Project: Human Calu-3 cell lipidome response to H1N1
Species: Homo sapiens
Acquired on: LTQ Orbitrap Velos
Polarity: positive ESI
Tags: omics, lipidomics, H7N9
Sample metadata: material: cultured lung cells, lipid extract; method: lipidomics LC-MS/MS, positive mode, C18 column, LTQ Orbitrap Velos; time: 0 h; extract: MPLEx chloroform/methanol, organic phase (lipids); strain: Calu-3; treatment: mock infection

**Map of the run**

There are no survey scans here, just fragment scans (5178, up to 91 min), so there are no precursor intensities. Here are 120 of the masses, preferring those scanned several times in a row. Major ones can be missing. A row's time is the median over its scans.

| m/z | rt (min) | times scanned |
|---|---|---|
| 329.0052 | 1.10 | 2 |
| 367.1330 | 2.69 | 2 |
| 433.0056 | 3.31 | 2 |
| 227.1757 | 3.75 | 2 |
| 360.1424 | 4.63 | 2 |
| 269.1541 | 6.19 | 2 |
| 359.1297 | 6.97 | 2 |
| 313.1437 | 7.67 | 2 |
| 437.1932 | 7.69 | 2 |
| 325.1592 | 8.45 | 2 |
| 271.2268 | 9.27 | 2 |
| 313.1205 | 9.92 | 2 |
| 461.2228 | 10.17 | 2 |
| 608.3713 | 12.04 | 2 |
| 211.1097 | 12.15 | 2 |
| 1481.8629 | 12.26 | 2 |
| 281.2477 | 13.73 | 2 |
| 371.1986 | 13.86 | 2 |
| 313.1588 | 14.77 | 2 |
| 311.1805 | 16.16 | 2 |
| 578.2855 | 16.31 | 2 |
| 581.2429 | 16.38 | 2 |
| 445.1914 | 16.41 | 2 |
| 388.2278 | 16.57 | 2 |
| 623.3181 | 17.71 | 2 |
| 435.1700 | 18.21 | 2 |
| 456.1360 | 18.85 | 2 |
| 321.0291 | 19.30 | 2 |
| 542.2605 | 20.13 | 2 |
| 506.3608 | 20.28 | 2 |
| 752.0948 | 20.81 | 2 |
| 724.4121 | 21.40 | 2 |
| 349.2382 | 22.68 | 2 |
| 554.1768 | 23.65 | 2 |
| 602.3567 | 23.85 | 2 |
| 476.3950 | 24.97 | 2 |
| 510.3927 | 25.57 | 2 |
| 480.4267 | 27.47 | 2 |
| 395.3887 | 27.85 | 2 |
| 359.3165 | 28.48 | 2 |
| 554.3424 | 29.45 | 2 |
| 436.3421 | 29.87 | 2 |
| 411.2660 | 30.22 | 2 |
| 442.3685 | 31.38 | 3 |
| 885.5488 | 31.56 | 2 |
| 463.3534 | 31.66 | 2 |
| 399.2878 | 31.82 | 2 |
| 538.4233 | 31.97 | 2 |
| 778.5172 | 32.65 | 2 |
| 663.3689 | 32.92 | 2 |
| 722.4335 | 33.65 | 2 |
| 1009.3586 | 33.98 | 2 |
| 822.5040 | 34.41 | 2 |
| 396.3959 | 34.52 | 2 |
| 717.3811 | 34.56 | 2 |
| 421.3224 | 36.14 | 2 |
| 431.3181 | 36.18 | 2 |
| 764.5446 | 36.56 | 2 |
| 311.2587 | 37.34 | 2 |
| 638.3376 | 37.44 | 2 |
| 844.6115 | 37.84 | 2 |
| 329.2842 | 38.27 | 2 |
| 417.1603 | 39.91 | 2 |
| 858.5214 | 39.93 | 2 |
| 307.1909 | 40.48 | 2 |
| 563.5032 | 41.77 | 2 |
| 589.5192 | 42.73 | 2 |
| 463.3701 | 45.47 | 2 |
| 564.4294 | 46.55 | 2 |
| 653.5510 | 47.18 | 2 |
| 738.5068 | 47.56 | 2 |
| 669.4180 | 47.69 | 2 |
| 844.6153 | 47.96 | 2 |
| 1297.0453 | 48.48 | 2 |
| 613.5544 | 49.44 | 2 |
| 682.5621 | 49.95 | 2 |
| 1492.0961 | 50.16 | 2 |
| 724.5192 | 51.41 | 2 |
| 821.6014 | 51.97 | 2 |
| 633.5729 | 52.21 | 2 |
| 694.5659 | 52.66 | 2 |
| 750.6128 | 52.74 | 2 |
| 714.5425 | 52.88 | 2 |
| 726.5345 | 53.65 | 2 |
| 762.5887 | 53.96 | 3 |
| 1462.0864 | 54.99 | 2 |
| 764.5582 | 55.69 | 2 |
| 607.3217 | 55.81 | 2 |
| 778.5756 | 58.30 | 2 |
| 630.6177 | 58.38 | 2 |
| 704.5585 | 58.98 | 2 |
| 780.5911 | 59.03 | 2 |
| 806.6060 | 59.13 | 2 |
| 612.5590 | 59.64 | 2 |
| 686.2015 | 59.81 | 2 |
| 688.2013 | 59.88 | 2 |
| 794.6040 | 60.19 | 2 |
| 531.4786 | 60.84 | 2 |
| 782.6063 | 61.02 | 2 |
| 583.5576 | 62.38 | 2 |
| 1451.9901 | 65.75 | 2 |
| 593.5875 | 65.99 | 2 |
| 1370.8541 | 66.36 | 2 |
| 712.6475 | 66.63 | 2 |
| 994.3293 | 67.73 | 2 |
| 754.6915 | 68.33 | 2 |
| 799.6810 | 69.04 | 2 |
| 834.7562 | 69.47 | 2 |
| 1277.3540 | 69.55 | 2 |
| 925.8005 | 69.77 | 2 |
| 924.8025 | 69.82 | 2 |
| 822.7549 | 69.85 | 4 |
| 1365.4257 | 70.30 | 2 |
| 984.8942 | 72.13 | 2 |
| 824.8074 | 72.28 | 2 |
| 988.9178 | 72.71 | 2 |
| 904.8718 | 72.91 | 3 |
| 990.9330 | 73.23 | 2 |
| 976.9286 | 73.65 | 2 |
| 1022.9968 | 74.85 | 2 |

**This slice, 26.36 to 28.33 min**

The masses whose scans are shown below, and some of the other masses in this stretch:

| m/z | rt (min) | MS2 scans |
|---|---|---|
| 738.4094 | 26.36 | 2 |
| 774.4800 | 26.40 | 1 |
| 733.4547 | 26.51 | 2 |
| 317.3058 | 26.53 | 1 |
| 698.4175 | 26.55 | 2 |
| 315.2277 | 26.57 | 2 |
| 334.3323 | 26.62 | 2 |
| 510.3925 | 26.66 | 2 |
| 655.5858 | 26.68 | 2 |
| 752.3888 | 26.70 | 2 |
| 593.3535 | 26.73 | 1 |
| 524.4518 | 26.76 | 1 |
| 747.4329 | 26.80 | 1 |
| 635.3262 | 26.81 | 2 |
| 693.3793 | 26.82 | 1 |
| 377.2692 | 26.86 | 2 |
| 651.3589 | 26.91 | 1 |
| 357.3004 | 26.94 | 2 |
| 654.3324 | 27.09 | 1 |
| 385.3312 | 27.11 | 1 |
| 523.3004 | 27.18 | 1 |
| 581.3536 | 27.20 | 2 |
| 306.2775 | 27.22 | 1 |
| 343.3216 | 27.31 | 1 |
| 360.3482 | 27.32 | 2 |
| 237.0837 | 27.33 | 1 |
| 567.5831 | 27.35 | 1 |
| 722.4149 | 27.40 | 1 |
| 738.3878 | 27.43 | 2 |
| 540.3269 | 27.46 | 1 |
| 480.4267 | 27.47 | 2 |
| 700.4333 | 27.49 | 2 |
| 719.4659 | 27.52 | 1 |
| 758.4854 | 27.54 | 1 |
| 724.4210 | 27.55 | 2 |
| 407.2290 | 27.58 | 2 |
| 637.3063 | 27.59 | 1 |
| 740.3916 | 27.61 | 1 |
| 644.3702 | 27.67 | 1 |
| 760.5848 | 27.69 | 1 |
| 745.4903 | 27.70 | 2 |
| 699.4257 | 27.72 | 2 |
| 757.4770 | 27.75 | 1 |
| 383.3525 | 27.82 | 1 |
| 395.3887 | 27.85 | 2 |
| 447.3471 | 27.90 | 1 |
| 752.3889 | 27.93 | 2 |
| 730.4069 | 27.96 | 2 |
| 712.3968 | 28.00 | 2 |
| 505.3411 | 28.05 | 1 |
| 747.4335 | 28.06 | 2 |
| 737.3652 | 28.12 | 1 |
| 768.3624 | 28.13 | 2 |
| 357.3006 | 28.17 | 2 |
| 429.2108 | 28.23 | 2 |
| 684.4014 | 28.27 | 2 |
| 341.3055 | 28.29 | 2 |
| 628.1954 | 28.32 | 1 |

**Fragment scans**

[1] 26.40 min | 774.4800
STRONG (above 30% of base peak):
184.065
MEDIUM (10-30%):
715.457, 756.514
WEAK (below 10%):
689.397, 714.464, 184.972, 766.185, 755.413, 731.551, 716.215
Tentative composition C43H68NO11+.

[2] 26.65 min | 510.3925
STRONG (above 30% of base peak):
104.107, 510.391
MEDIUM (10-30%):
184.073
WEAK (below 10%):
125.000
Probably LPC O-18:0, C26H56NO6P, as [M+H]+.
Assigned peaks:
- 510.391: C26H57NO6P+ precursor
- 184.073: C5H15NO4P+
- 104.107: C5H14NO+

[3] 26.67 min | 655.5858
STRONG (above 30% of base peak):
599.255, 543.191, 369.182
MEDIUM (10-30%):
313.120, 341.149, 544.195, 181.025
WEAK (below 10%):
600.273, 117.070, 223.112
Small ions: 117.070 C9H9+.

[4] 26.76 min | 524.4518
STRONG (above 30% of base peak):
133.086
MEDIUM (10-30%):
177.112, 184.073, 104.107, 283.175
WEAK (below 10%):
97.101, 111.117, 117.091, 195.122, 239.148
C28H62NO7+; most likely C28H58O7 as [M+NH4]+. No structure assigned. Likely class: Organooxygen compounds.
Assigned peaks:
- 283.175: C12H27O7+
- 239.148: C10H23O6+
- 195.122: C8H19O5+
- 117.091: C6H13O2+
- 111.117: C8H15+
- 97.101: C7H13+
Ranked candidates for C28H58O7 [M+NH4]+:
- 47% CCCCCCCCCCCCCCCCOCCOCCOCCOCCOCCOCCO
- 53% none of these

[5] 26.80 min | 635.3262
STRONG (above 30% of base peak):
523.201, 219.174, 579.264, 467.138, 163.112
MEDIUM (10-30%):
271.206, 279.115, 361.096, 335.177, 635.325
Ranked ion formulas (unconfirmed): C34H53O7P2+ 0.27. Neutral losses: C4H8 to 579.264. Small ions: 163.112 C11H15O+.

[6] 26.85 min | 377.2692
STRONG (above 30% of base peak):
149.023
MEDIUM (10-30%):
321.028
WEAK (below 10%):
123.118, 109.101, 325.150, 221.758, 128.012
Tentative composition C23H37O4+. This scan alone may not settle the call.
Assigned peaks:
- 149.023: C8H5O3+
- 123.118: C9H15+
- 109.101: C8H13+

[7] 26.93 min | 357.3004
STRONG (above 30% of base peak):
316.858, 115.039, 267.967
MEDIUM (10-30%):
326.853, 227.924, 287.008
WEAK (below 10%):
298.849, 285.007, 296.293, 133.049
Tentative composition C21H41O4+. Some main peaks are unassigned, so the spectrum may be mixed.

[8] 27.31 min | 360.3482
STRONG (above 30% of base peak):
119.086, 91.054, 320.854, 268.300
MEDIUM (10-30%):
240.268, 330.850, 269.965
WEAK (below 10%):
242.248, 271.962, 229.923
Tentative composition C21H46NO3+. This scan alone may not settle the call.
Assigned peaks:
- 268.300: C18H38N+ loss of C3H8O3
- 242.248: C15H32NO+ loss of C6H14O2
- 240.268: C16H34N+ loss of C5H12O3
- 119.086: C9H11+
- 91.054: C7H7+
Ranked candidates for C21H42O3 [M+NH4]+:
- 12% Propylene glycol monostearate, CCCCCCCCCCCCCCCCCC(=O)OCC(C)O
- 88% none of these

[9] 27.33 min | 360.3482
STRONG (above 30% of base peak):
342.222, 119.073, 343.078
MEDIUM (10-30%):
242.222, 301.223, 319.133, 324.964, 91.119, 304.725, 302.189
Tentative composition C21H46NO3+. This scan alone may not settle the call.

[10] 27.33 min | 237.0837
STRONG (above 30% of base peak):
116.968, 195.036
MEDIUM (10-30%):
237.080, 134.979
Likely inorganic or metal-containing ion.

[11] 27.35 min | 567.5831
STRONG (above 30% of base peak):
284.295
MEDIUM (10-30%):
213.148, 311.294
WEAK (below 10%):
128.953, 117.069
Possibly a dimer of the ion at 284.295. Ranked ion formulas (unconfirmed): C36H75N2O2+ 0.44.

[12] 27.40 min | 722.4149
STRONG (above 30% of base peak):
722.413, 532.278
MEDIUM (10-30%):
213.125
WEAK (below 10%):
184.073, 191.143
Tentatively Antioxidant TH-1790, Cc1cc(C(C)(C)C)c(O)c(C)c1Cn1c(=O)n(Cc2c(C)cc(C(C)(C)C)c(O)c2C)c(=O)n(Cc2c(C)cc(C(C)(C)C)c(O)c2C)c1=O (C42H57N3O6, [M+Na]+). Likely class: Benzene and substituted derivatives.
Assigned peaks:
- 722.413: C42H57N3NaO6+ precursor
- 532.278: C29H39N3NaO5+ loss of C13H18O
- 213.125: C13H18NaO+
- 191.143: C13H19O+
Ranked candidates for C42H57N3O6 [M+Na]+:
- 57% Antioxidant TH-1790, Cc1cc(C(C)(C)C)c(O)c(C)c1Cn1c(=O)n(Cc2c(C)cc(C(C)(C)C)c(O)c2C)c(=O)n(Cc2c(C)cc(C(C)(C)C)c(O)c2C)c1=O
- 4% CCc1cc(Cn2c(=O)n(Cc3cc(CC)c(O)c(C(C)(C)C)c3)c(=O)n(Cc3cc(CC)c(O)c(C(C)(C)C)c3)c2=O)cc(C(C)(C)C)c1O
- 4% CC(C)c1cc(Cn2c(=O)n(Cc3cc(C(C)C)c(O)c(C(C)C)c3)c(=O)n(Cc3cc(C(C)C)c(O)c(C(C)C)c3)c2=O)cc(C(C)C)c1O
- 35% none of these

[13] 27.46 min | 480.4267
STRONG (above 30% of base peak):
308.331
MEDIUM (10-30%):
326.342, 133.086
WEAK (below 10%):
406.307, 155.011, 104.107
Tentative composition C26H58NO6+.

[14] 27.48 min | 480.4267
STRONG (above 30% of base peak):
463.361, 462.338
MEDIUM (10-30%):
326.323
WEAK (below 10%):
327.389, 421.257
Tentative composition C26H58NO6+. This scan alone may not settle the call. Some main peaks are unassigned, so the spectrum may be mixed.

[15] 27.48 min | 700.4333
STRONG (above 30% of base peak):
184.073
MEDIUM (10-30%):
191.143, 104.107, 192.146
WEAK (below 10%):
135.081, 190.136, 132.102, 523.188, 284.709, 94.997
Small ions: 132.102 C6H14NO2+, 104.107 C5H14NO+.

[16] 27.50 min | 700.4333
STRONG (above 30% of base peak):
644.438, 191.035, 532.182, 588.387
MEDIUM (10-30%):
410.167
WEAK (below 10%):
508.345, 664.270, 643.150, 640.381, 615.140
Tentative composition C42H58N3O6+. This ion alone may not settle the call.

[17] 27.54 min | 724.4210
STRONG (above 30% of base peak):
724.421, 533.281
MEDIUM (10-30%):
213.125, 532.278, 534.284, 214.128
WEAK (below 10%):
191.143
Tentative composition C42H57N3NaO6+. The selected precursor is its M+2 isotope peak.

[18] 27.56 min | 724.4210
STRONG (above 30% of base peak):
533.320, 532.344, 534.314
Tentative composition C42H57N3NaO6+. The selected precursor is its M+2 isotope peak.

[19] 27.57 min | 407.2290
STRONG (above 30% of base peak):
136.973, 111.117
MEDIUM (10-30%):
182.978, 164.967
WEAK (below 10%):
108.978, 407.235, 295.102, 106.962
C20H39O4S2+; most likely C20H38O4S2 as [M+H]+. No structure assigned.
Assigned peaks:
- 295.102: C12H23O4S2+ loss of C8H16
- 182.978: C4H7O4S2+
- 164.967: C4H5O3S2+
- 136.973: C3H5O2S2+
- 111.117: C8H15+
- 108.978: C2H5OS2+
Ranked candidates for C20H38O4S2 [M+H]+:
- 14% CCCCC(CC)COC(=O)CSSCC(=O)OCC(CC)CCCC
- 12% CC(C)CCCCCOC(=O)CSSCC(=O)OCCCCCC(C)C
- 6% octyl 2-[(2-octoxy-2-oxoethyl)disulfanyl]acetate, CCCCCCCCOC(=O)CSSCC(=O)OCCCCCCCC
- 68% none of these

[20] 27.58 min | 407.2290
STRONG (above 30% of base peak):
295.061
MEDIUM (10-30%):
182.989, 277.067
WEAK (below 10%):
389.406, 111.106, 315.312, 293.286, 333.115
Composition C20H39O4S2+; not identified further. This scan alone may not settle the call. Some main peaks are unassigned, so the spectrum may be mixed.

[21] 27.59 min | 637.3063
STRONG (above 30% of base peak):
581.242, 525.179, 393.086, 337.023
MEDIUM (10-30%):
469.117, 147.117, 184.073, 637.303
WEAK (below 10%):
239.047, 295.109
Tentative composition C33H51O8P2+.
Assigned peaks:
- 637.303: C33H51O8P2+ precursor
- 581.242: C29H43O8P2+ loss of C4H8
- 525.179: C25H35O8P2+ loss of C8H16
- 469.117: C21H27O8P2+ loss of C12H24
- 393.086: C15H23O8P2+
- 337.023: C11H15O8P2+
- 295.109: C15H20O4P+
- 239.047: C11H12O4P+
- 147.117: C11H15+
Ranked candidates for C33H50O8P2 [M+H]+:
- 28% CC(C)(C)c1ccc(OP2(=O)OCC3(CO2)COP(=O)(Oc2ccc(C(C)(C)C)cc2C(C)(C)C)OC3)c(C(C)(C)C)c1
- 72% none of these

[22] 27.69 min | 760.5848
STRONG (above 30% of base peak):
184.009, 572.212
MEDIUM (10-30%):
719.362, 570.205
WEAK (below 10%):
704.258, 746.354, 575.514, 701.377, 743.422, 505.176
Tentative composition C42H83NO8P+.

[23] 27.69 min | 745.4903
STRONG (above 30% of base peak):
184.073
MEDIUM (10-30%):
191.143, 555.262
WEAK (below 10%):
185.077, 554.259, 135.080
Ranked ion formulas (unconfirmed): C35H75N2O10P2+ 0.32.

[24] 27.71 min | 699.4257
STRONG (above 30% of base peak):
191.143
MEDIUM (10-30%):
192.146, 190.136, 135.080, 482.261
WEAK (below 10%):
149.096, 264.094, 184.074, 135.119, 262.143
Small ions: 149.096 C10H13O+, 135.080 C9H11O+.

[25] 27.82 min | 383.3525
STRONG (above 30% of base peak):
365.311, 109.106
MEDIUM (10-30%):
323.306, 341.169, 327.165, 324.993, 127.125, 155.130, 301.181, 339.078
Composition C24H47O3+; not identified further. This scan alone may not settle the call.

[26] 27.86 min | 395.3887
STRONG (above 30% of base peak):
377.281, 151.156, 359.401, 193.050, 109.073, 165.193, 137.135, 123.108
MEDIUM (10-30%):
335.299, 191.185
Composition C26H51O2+; not identified further. This scan alone may not settle the call. Some main peaks are unassigned, so the spectrum may be mixed.

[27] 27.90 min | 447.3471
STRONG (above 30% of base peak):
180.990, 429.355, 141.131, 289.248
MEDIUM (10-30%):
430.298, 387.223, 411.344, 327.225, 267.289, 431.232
Tentative composition C28H47O4+. Some main peaks are unassigned, so the spectrum may be mixed.

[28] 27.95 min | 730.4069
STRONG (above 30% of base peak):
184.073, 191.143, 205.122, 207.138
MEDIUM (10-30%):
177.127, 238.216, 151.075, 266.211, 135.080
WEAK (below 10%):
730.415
Small ions: 135.080 C9H11O+.

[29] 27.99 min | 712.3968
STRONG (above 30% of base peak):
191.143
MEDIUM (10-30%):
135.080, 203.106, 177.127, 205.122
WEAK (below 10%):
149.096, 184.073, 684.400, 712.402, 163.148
Small ions: 163.148 C12H19+, 149.096 C10H13O+, 135.080 C9H11O+.

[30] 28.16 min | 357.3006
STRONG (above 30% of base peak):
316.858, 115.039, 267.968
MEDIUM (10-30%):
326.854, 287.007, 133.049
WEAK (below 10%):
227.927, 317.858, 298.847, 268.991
Tentative composition C21H41O4+.

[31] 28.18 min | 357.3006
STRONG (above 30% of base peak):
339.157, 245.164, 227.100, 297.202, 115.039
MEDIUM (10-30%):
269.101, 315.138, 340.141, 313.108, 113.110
Composition C21H41O4+; not identified further. This scan alone may not settle the call. Some main peaks are unassigned, so the spectrum may be mixed.

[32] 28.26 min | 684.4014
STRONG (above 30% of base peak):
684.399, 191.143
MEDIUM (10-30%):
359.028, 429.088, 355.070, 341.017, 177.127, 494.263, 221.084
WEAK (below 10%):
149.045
Likely siloxane background ion.

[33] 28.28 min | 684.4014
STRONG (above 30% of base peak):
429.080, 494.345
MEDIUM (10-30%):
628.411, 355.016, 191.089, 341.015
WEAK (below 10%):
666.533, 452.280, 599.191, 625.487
Likely siloxane background ion. This scan alone may not settle the call.

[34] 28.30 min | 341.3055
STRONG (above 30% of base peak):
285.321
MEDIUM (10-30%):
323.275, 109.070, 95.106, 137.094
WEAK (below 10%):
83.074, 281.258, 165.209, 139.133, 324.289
Composition C21H41O3+; not identified further. This scan alone may not settle the call.

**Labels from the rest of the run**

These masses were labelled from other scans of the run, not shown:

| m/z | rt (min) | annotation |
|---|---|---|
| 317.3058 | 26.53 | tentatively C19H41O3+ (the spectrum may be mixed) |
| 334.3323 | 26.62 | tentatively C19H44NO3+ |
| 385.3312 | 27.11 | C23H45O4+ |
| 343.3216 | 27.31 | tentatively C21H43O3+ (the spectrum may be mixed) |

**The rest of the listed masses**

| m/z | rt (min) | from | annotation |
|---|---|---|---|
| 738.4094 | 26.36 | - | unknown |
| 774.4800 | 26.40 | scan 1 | tentatively C43H68NO11+ |
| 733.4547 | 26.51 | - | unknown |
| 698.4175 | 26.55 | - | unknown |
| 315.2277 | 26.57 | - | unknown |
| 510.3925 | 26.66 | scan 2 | likely LPC O-18:0, C26H56NO6P [M+H]+ |
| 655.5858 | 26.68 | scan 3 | unknown |
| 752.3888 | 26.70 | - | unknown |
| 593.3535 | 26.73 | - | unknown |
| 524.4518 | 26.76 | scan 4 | probably C28H58O7 [M+NH4]+ |
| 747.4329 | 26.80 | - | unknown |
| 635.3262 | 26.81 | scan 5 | unknown |
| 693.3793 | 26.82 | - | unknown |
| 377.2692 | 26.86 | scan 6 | tentatively C23H37O4+ |
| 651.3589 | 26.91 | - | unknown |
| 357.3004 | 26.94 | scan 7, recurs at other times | tentatively C21H41O4+ (the spectrum may be mixed) (perhaps background, or a peak's tail) |
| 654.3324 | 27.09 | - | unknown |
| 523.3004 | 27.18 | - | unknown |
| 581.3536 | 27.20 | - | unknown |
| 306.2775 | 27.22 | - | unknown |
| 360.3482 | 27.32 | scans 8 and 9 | tentatively C21H46NO3+ |
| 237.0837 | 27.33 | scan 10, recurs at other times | probably an inorganic or metal-containing ion (perhaps background, or a peak's tail) |
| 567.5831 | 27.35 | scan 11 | unknown |
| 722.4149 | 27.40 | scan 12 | tentatively Antioxidant TH-1790, C42H57N3O6 [M+Na]+, usually a lab contaminant |
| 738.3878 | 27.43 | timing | probably [M+K]+ of the molecule that gives 722.4149 (tentatively Antioxidant TH-1790), usually a lab contaminant |
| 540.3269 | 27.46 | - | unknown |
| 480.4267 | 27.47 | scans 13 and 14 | tentatively C26H58NO6+ |
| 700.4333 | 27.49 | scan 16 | tentatively C42H58N3O6+ |
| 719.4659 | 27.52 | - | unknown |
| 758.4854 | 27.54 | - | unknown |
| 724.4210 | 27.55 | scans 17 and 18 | perhaps an isotope peak of C42H57N3NaO6+ |
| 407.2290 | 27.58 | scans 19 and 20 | probably C20H38O4S2 [M+H]+ |
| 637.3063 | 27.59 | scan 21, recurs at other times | tentatively C33H51O8P2+ (perhaps background, or a peak's tail) |
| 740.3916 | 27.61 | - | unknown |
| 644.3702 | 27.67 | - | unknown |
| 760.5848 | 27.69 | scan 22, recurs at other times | tentatively C42H83NO8P+ (perhaps background, or a peak's tail) |
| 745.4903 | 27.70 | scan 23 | unknown |
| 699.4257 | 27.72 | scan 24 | unknown |
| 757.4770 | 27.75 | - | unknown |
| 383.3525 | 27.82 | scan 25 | probably C24H47O3+ |
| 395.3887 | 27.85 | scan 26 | probably C26H51O2+ (the spectrum may be mixed) |
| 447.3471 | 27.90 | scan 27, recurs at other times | tentatively C28H47O4+ (the spectrum may be mixed) (perhaps background, or a peak's tail) |
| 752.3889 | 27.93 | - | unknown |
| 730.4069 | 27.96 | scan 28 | unknown |
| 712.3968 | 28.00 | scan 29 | unknown |
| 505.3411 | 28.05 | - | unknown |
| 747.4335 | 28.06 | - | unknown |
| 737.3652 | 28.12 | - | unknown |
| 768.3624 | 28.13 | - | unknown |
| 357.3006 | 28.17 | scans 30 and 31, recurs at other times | tentatively C21H41O4+ (perhaps background, or a peak's tail) |
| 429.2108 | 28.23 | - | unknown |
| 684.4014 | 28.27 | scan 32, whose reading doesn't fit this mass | unknown |
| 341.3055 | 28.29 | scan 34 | probably C21H41O3+ |
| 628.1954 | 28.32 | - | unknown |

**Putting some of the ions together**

- At 27.40 min, 2 masses probably come from one molecule, tentatively Antioxidant TH-1790 (C42H57N3O6), usually a lab contaminant: 722.4149 [M+Na]+ and 738.3878 [M+K]+.